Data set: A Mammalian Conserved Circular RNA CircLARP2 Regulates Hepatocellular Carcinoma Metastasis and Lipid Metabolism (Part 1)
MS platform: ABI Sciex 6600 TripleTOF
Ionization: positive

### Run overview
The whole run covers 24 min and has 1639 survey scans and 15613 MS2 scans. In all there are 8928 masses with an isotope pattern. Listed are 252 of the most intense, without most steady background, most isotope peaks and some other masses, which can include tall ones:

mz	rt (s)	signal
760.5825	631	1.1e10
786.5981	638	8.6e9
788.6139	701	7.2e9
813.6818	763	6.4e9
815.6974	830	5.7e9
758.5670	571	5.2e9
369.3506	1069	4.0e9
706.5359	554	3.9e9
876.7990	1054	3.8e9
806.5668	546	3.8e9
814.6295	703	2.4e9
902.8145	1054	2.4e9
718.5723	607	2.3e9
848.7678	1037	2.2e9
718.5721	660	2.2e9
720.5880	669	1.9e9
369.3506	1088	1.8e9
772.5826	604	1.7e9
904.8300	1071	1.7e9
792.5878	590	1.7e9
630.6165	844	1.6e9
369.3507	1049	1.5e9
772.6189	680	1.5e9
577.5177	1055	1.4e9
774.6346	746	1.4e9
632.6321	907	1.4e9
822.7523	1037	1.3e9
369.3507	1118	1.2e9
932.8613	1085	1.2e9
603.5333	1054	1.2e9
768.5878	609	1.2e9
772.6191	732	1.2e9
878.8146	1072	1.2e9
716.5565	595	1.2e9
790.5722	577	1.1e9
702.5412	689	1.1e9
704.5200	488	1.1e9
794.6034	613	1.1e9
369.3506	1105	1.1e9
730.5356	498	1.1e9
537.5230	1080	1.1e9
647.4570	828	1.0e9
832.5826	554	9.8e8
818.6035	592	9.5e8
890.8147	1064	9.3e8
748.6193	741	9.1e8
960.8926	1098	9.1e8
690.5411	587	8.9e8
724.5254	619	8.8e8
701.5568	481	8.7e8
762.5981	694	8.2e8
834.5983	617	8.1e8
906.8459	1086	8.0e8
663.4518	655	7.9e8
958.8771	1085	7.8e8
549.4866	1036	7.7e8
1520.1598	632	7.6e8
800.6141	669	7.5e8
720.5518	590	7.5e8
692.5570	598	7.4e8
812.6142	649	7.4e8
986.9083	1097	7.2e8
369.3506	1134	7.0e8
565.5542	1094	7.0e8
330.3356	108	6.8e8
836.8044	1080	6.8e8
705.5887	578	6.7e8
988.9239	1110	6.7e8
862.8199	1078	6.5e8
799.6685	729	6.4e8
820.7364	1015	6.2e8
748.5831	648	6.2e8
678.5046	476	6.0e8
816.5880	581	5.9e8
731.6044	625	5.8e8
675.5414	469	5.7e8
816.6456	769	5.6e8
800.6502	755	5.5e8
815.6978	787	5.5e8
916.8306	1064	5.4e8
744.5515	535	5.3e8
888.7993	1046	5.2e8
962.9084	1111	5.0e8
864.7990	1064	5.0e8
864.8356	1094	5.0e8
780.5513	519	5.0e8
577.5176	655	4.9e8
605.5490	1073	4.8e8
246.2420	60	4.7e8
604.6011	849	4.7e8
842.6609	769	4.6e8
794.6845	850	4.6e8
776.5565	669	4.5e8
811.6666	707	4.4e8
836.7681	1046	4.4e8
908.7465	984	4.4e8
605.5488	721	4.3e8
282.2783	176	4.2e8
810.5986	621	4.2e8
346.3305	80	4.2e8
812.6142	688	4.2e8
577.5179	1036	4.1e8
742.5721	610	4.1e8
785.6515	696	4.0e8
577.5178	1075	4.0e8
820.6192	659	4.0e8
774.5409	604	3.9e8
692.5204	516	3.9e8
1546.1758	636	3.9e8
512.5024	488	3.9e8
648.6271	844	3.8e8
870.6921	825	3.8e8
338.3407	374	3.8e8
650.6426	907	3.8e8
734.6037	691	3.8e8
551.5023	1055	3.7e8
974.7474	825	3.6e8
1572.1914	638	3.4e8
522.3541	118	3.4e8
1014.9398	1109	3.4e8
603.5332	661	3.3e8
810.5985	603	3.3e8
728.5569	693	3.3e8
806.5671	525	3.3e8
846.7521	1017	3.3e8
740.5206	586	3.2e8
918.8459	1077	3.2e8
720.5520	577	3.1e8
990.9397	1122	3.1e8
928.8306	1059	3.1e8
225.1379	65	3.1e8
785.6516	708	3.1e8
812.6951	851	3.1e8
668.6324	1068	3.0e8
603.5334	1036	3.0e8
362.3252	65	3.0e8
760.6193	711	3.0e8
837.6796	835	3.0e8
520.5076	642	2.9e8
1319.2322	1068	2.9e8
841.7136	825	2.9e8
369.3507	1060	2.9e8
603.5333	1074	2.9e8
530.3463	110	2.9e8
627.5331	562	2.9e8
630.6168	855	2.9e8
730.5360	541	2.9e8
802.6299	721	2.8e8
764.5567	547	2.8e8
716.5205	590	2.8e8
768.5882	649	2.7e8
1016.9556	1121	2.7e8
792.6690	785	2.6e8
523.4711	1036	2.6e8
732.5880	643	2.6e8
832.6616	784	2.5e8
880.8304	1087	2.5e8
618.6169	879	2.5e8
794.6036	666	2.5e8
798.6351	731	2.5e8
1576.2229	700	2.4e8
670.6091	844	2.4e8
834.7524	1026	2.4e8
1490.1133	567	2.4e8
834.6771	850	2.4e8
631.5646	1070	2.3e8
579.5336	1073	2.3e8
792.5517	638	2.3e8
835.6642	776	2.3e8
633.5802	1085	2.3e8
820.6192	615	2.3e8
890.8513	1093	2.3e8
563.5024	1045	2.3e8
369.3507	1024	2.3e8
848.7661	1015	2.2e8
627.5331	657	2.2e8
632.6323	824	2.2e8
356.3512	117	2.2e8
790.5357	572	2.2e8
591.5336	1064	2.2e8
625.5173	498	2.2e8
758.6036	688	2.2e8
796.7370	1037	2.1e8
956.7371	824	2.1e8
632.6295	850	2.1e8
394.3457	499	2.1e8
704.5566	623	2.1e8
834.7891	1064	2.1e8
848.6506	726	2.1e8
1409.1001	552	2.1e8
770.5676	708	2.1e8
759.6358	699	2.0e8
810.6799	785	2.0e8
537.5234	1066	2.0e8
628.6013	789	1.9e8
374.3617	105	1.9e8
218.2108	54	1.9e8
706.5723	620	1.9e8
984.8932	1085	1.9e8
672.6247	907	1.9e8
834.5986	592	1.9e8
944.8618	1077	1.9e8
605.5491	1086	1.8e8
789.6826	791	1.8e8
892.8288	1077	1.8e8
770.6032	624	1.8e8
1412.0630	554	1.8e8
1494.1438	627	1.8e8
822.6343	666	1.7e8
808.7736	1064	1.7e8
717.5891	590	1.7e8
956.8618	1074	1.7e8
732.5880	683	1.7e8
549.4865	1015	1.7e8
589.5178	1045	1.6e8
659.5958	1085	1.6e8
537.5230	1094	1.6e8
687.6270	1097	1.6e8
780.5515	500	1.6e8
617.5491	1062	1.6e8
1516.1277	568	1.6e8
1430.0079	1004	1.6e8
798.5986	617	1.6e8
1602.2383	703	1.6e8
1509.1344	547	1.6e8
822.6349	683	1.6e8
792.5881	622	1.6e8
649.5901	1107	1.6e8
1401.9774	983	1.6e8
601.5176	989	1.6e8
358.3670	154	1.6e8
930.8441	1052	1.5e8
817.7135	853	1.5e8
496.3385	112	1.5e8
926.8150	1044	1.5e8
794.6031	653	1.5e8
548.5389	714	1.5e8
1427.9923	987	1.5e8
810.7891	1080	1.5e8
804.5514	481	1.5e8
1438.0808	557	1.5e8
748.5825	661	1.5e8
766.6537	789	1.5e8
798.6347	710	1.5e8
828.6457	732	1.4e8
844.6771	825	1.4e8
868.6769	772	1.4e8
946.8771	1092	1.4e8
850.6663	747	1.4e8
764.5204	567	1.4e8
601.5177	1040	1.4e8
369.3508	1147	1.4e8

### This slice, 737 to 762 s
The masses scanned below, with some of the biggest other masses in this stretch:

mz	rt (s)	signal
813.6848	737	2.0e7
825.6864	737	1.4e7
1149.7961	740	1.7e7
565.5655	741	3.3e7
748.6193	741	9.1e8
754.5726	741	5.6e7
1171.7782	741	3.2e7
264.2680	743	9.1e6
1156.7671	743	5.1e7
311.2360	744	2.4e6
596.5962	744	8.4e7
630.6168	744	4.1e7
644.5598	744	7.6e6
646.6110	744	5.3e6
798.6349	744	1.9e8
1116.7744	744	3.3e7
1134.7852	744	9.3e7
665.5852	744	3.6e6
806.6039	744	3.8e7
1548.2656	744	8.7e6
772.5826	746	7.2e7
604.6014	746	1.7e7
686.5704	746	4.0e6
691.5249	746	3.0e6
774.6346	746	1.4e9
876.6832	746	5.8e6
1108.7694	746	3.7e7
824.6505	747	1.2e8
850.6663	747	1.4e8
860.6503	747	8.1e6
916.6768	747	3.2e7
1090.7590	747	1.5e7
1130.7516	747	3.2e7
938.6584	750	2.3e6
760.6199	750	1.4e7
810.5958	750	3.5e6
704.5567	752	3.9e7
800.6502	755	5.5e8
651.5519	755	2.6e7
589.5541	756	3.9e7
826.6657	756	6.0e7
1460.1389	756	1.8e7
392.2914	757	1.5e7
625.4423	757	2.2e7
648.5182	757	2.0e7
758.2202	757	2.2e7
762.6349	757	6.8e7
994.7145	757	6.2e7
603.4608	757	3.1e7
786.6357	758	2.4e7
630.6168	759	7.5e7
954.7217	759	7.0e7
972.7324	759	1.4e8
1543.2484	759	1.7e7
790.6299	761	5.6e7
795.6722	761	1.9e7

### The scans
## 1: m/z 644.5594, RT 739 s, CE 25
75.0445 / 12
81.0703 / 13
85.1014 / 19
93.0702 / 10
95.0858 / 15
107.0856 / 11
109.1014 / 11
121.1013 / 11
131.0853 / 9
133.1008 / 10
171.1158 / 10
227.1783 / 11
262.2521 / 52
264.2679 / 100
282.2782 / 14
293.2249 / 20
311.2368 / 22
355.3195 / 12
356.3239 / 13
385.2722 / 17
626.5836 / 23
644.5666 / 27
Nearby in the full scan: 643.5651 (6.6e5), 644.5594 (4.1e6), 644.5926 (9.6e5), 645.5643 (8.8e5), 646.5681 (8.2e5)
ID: Ion formula probably C41H74NO4+. Likely class: Glycerolipids.
Peak formulas, by exact mass:
- m/z 75.0445 C3H7O2+
- m/z 81.0703 C6H9+
- m/z 85.1014 C6H13+
- m/z 93.0702 C7H9+
- m/z 95.0858 C7H11+
- m/z 107.0856 C8H11+
- m/z 109.1014 C8H13+
- m/z 121.1013 C9H13+
- m/z 131.0853 C10H11+
- m/z 133.1008 C10H13+
- m/z 262.2521 C18H32N+
- m/z 264.2679 C18H34N+
- m/z 311.2368 C22H31O+
- m/z 644.5666 C41H74NO4+ precursor

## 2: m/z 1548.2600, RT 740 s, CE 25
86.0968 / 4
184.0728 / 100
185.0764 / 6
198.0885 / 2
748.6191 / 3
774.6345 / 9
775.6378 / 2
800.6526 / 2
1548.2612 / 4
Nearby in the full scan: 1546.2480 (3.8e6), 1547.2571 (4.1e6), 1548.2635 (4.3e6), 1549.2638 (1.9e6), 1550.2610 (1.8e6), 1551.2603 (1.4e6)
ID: Lipid PC O-36:1 (C44H88NO7P, [2M+H]+); chains and positions are not fixed. This ion alone may not settle the call.
Peak formulas, by exact mass:
- m/z 184.0728 C5H15NO4P+
- m/z 1548.2612 C88H177N2O14P2+ precursor

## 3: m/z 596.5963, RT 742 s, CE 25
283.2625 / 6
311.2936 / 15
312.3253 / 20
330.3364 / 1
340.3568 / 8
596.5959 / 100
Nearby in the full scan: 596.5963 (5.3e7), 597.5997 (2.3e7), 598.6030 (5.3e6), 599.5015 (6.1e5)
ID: Ion formula C38H78NO3+; adduct and structure open.
Peak formulas, by exact mass:
- m/z 283.2625 C18H35O2+
- m/z 311.2936 C20H39O2+
- m/z 312.3253 C20H42NO+
- m/z 330.3364 C20H44NO2+
- m/z 340.3568 C22H46NO+
- m/z 596.5959 C38H78NO3+ precursor

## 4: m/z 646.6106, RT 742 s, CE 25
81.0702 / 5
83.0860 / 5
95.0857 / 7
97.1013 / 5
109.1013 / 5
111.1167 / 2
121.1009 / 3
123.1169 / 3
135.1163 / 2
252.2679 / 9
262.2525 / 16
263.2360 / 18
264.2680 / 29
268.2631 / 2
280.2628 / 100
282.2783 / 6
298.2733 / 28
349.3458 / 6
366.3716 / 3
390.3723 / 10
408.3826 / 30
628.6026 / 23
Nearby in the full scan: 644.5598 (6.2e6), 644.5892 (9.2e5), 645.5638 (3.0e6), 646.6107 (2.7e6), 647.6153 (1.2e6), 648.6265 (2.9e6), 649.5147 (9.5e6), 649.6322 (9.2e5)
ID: Ion formula C42H80NO3+; adduct and structure open.
Peak formulas, by exact mass:
- m/z 81.0702 C6H9+
- m/z 83.0860 C6H11+
- m/z 95.0857 C7H11+
- m/z 97.1013 C7H13+
- m/z 109.1013 C8H13+
- m/z 252.2679 C17H34N+
- m/z 262.2525 C18H32N+
- m/z 264.2680 C18H34N+
- m/z 280.2628 C18H34NO+
- m/z 298.2733 C18H36NO2+
- m/z 349.3458 C24H45O+
- m/z 390.3723 C26H48NO+
- m/z 408.3826 C26H50NO2+
- m/z 628.6026 C42H78NO2+ (loss of H2O)

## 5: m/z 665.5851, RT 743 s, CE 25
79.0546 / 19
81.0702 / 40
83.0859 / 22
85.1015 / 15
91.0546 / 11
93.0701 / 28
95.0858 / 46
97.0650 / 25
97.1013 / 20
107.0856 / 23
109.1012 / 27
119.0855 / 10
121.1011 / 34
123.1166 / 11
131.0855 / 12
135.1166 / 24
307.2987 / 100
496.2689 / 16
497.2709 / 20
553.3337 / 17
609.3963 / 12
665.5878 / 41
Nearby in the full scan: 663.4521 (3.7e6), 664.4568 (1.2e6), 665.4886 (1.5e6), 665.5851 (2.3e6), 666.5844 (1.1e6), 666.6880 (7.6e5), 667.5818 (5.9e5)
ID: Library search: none. Formula: undetermined. Small ions: 135.1166 C10H15+, 131.0855 C10H11+, 123.1166 C9H15+, 121.1011 C9H13+, 119.0855 C9H11+, 109.1012 C8H13+, 107.0856 C8H11+, 97.1013 C7H13+, 97.0650 C6H9O+, 95.0858 C7H11+, 93.0701 C7H9+, 91.0546 C7H7+, 85.1015 C6H13+, 83.0859 C6H11+, 81.0702 C6H9+, 79.0546 C6H7+.

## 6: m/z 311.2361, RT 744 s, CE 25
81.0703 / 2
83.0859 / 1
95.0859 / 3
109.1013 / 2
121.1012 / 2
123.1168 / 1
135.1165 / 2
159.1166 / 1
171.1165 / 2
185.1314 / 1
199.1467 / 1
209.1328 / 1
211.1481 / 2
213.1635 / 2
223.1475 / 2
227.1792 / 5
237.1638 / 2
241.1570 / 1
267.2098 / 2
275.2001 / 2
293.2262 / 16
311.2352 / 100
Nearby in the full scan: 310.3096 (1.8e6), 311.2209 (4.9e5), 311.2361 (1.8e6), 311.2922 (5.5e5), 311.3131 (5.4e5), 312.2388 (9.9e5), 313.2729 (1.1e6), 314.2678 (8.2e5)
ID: Elutes with scan 1, which has this ion among its fragments, so it may be a piece formed before the scan. From this scan alone: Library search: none. Formula: undetermined. Mass differences fit H2O to 293.2262. Small ions: 171.1165 C13H15+, 159.1166 C12H15+, 135.1165 C10H15+, 123.1168 C9H15+, 121.1012 C9H13+, 109.1013 C8H13+, 95.0859 C7H11+, 83.0859 C6H11+, 81.0703 C6H9+.

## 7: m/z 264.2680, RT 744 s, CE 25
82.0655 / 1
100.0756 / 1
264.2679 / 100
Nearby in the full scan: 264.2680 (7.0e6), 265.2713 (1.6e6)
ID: Ion formula C18H34N+; adduct and structure open. Possibly formed in the source.
Peak formulas, by exact mass:
- m/z 82.0655 C5H8N+ (loss of C13H26)
- m/z 264.2679 C18H34N+ precursor

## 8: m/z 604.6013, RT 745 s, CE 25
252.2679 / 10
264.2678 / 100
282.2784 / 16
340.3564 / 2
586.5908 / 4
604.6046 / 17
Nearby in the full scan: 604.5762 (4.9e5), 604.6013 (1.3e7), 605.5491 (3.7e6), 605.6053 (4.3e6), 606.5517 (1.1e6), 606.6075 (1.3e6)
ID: Ion formula C40H78NO2+; adduct and structure open.
Peak formulas, by exact mass:
- m/z 252.2679 C17H34N+
- m/z 264.2678 C18H34N+
- m/z 282.2784 C18H36NO+
- m/z 586.5908 C40H76NO+ (loss of H2O)
- m/z 604.6046 C40H78NO2+ precursor

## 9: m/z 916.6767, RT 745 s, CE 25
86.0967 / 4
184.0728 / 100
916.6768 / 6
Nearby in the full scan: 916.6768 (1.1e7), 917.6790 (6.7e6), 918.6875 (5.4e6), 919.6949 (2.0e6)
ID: Likely formula C54H94NO8P ([M+H]+, ion C54H95NO8P+).
Peak formulas, by exact mass:
- m/z 86.0967 C5H12N+
- m/z 184.0728 C5H15NO4P+
- m/z 916.6768 C54H95NO8P+ precursor

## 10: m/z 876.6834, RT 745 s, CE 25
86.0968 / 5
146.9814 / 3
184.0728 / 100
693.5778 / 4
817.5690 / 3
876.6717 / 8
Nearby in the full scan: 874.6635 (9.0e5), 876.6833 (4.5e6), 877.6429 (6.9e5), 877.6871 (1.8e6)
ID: Lipid PC O-44:6 (C52H94NO7P, [M+H]+); chains and positions are not fixed.
Peak formulas, by exact mass:
- m/z 86.0968 C5H12N+
- m/z 184.0728 C5H15NO4P+
- m/z 693.5778 C39H82O7P+ (loss of C13H13N)

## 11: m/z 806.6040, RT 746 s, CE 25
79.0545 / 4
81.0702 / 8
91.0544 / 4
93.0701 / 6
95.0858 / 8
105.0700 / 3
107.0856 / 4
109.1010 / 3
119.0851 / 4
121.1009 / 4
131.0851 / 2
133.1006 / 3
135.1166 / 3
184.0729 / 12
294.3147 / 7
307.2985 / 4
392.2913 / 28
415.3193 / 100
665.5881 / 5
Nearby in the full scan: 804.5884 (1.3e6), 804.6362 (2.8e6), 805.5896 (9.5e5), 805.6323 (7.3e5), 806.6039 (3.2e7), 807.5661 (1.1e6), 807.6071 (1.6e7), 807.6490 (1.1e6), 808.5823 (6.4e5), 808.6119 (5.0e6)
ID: Ion formula C47H85NO7P+; adduct and structure open.

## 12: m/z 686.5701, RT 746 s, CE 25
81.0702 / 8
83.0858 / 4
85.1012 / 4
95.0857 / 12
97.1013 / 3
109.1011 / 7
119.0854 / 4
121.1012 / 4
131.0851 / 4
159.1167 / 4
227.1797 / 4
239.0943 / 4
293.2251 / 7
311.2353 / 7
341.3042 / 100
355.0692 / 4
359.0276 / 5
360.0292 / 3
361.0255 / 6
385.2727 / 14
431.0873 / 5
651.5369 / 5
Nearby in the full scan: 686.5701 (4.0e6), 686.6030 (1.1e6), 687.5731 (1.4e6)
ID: diacylglycerol; DG 18:0_22:6; C43H72O5; [M+NH4]+.
Peak formulas, by exact mass:
- m/z 81.0702 C6H9+
- m/z 83.0858 C6H11+
- m/z 85.1012 C6H13+
- m/z 95.0857 C7H11+
- m/z 109.1011 C8H13+
- m/z 131.0851 C10H11+
- m/z 227.1797 C17H23+
- m/z 341.3042 C21H41O3+
- m/z 651.5369 C43H71O4+ (loss of H2O + NH3)

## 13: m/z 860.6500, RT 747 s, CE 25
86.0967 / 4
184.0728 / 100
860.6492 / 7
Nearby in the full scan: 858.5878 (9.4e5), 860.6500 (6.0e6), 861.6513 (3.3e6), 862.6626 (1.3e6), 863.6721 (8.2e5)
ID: Ion formula probably C51H91NO7P+.
Peak formulas, by exact mass:
- m/z 86.0967 C5H12N+
- m/z 184.0728 C5H15NO4P+
- m/z 860.6492 C51H91NO7P+ precursor

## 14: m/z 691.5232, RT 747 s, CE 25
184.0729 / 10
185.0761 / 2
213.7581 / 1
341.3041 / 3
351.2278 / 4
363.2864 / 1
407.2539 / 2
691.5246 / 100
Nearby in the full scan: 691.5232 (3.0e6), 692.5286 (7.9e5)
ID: Elutes with scan 12, and the two masses fit one molecule, C43H72O5, as [M+NH4]+ there and [M+Na]+ here. Without that clue: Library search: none. Formula: undetermined.

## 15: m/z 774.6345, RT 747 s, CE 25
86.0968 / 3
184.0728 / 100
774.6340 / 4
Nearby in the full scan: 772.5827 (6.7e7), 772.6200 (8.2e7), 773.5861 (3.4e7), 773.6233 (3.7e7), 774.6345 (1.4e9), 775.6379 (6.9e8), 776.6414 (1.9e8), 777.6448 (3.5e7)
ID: Elutes with scan 2, and the two masses fit one molecule, C44H88NO7P, as [2M+H]+ there and [M+H]+ here. That would make the ion C44H89NO7P+.
Peak formulas, by exact mass:
- m/z 184.0728 C5H15NO4P+
- m/z 774.6340 C44H89NO7P+ precursor

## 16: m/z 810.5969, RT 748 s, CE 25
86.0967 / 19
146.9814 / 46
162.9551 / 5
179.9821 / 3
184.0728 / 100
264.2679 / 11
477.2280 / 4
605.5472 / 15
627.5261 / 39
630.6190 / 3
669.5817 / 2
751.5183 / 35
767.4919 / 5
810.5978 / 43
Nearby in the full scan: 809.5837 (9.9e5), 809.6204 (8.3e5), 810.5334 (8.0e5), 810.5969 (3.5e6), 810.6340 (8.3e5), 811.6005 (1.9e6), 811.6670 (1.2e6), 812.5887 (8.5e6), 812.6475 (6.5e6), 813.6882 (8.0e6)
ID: Ion formula C44H86NNaO8P+; adduct and structure open.
Peak formulas, by exact mass:
- m/z 86.0967 C5H12N+
- m/z 146.9814 C2H5NaO4P+
- m/z 264.2679 C18H34N+
- m/z 605.5472 C37H74NaO4+
- m/z 810.5978 C44H86NNaO8P+ precursor

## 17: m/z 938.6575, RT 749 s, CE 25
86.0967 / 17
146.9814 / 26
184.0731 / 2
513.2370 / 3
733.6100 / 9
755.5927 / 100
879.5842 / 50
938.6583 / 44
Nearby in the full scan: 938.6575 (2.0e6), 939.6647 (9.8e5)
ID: Likely formula C54H94NO8P ([M+Na]+, ion C54H94NNaO8P+).
Peak formulas, by exact mass:
- m/z 86.0967 C5H12N+
- m/z 146.9814 C2H5NaO4P+
- m/z 755.5927 C42H85NaO7P+ (loss of C12H9NO)
- m/z 938.6583 C54H94NNaO8P+ precursor

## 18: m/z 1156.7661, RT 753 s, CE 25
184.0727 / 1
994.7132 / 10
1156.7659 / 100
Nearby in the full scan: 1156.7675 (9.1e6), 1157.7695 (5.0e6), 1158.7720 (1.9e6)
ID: Likely formula C60H111NO18 ([M+Na]+, ion C60H111NNaO18+). Likely class: Sphingolipids.
Ranked candidates for C60H111NO18 [M+Na]+:
- 0.07 CCCCCCCCC=CCCCCCCCCCCCCCC(=O)NC(COC1OC(CO)C(OC2OC(CO)C(OC3OC(CO)C(O)C(O)C3O)C(O)C2O)C(O)C1O)C(O)C=CCCCCCCCCCCCCC
- 0.06 iGb3Cer d18:1/24:1, CCCCCCCCC=CCCCCCCCCCCCCCC(=O)NC(COC1OC(CO)C(OC2OC(CO)C(O)C(OC3OC(CO)C(O)C(O)C3O)C2O)C(O)C1O)C(O)C=CCCCCCCCCCCCCC
- 0.87 not listed

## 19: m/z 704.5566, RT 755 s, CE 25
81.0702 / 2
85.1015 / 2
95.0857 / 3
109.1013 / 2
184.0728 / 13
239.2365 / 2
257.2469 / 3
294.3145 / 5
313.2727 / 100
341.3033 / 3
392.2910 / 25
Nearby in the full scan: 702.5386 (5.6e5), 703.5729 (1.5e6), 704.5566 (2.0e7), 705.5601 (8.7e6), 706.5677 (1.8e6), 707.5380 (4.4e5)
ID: Tentatively the lipid PE O-34:1 (C39H78NO7P, [M+H]+).

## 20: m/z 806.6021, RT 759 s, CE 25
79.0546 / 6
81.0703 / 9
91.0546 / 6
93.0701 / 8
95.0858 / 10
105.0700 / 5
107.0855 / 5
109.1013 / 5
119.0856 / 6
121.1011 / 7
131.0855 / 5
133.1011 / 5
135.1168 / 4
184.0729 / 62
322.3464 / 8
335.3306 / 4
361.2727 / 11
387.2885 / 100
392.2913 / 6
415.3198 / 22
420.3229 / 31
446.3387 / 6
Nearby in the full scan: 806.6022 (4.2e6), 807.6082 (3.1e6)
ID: Ion formula C47H85NO7P+; adduct and structure open.
Peak formulas, by exact mass:
- m/z 79.0546 C6H7+
- m/z 81.0703 C6H9+
- m/z 91.0546 C7H7+
- m/z 93.0701 C7H9+
- m/z 95.0858 C7H11+
- m/z 105.0700 C8H9+
- m/z 107.0855 C8H11+
- m/z 109.1013 C8H13+
- m/z 119.0856 C9H11+
- m/z 121.1011 C9H13+
- m/z 131.0855 C10H11+
- m/z 133.1011 C10H13+
- m/z 135.1168 C10H15+
- m/z 184.0729 C5H15NO4P+
- m/z 322.3464 C22H44N+
- m/z 335.3306 C23H43O+
- m/z 387.2885 C25H39O3+
- m/z 415.3198 C27H43O3+
- m/z 420.3229 C22H47NO4P+
- m/z 446.3387 C24H49NO4P+

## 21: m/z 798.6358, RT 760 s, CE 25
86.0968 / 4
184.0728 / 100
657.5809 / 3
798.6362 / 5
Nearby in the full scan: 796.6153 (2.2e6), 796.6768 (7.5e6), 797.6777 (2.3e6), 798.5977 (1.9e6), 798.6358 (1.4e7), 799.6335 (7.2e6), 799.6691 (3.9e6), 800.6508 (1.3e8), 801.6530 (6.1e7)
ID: Lipid: PC O-38:3 (C46H88NO7P, [M+H]+). Only the total of carbons and double bonds is known.
Peak formulas, by exact mass:
- m/z 184.0728 C5H15NO4P+
- m/z 798.6362 C46H89NO7P+ precursor

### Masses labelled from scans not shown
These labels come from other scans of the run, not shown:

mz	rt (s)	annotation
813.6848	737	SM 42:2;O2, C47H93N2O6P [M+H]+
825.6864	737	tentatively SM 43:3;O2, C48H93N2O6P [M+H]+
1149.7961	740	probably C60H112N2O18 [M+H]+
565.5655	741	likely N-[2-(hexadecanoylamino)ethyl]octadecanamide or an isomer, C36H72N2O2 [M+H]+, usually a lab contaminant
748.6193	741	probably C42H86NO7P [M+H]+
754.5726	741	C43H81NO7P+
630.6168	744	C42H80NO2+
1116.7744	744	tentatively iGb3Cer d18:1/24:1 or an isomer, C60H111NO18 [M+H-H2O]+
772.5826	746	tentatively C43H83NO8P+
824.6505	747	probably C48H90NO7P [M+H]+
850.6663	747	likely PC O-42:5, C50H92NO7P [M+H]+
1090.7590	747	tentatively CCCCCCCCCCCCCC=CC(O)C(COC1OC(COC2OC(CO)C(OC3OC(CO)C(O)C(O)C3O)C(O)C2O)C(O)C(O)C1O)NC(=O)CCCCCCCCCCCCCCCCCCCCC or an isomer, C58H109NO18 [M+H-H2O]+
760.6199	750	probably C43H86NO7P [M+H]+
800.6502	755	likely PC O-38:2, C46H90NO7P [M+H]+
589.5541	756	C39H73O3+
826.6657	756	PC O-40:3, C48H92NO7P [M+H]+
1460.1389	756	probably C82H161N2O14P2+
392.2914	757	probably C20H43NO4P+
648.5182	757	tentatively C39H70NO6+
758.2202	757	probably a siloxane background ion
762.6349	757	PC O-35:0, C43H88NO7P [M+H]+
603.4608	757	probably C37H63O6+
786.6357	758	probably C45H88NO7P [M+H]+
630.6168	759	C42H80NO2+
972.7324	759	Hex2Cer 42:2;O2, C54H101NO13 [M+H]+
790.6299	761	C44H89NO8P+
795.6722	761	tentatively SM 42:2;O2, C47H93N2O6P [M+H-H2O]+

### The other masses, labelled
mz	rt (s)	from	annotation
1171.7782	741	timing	probably [M+Na]+ of the molecule that gives 1149.7961 (C60H112N2O18)
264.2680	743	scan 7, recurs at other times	C18H34N+ (perhaps background, or a peak's tail)
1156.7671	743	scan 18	probably C60H111NO18 [M+Na]+
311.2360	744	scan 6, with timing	probably an in-source fragment of the molecule that gives 644.5598 (tentatively C41H74NO4+)
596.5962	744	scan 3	C38H78NO3+
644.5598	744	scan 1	tentatively C41H74NO4+
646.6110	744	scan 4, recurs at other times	C42H80NO3+ (perhaps background, or a peak's tail)
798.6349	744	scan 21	PC O-38:3, C46H88NO7P [M+H]+
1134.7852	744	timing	probably [M+H]+ of the molecule that gives 1116.7744 (tentatively iGb3Cer d18:1/24:1 or an isomer)
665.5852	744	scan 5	not assigned
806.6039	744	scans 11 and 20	probably C47H85NO7P+
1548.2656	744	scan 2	likely PC O-36:1, C44H88NO7P [2M+H]+
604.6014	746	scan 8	C40H78NO2+
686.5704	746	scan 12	DG 18:0_22:6, C43H72O5 [M+NH4]+
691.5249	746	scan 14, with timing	probably [M+Na]+ of the molecule that gives 686.5704 (DG 18:0_22:6)
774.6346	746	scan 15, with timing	probably [M+H]+ of the molecule that gives 1548.2656 (likely PC O-36:1)
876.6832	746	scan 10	PC O-44:6, C52H94NO7P [M+H]+
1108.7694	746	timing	probably [M+H]+ of the molecule that gives 1090.7590 (C58H109NO18)
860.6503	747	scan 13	tentatively C51H91NO7P+
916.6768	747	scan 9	probably C54H94NO8P [M+H]+
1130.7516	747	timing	probably [M+Na]+ of the molecule that gives 1090.7590 (C58H109NO18)
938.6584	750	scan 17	probably C54H94NO8P [M+Na]+
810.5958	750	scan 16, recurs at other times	C44H86NNaO8P+ (perhaps background, or a peak's tail)
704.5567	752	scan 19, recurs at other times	tentatively PE O-34:1, C39H78NO7P [M+H]+ (perhaps background, or a peak's tail)
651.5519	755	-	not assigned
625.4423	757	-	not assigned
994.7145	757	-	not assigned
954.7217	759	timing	probably [M+H-H2O]+ of the molecule that gives 972.7324 (Hex2Cer 42:2;O2)
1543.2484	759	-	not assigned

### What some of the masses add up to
- At 740 s, 2 masses probably come from one molecule, C60H112N2O18: 1149.7961 [M+H]+ and 1171.7782 [M+Na]+.
- At 744 s, 2 masses probably come from one molecule, tentatively iGb3Cer d18:1/24:1 or an isomer (C60H111NO18): 1116.7744 [M+H-H2O]+ and 1134.7852 [M+H]+.
- At 744 s, 2 masses probably come from one molecule, likely PC O-36:1 (C44H88NO7P): 1548.2656 [2M+H]+ and 774.6346 [M+H]+.
- At 746 s, 2 masses probably come from one molecule, DG 18:0_22:6 (C43H72O5): 686.5704 [M+NH4]+ and 691.5249 [M+Na]+.
- At 747 s, 3 masses probably come from one molecule, tentatively CCCCCCCCCCCCCC=CC(O)C(COC1OC(COC2OC(CO)C(OC3OC(CO)C(O)C(O)C3O)C(O)C2O)C(O)C(O)C1O)NC(=O)CCCCCCCCCCCCCCCCCCCCC or an isomer (C58H109NO18): 1090.7590 [M+H-H2O]+, 1108.7694 [M+H]+ and 1130.7516 [M+Na]+.
- At 759 s, 2 masses probably come from one molecule, Hex2Cer 42:2;O2 (C54H101NO13): 972.7324 [M+H]+ and 954.7217 [M+H-H2O]+.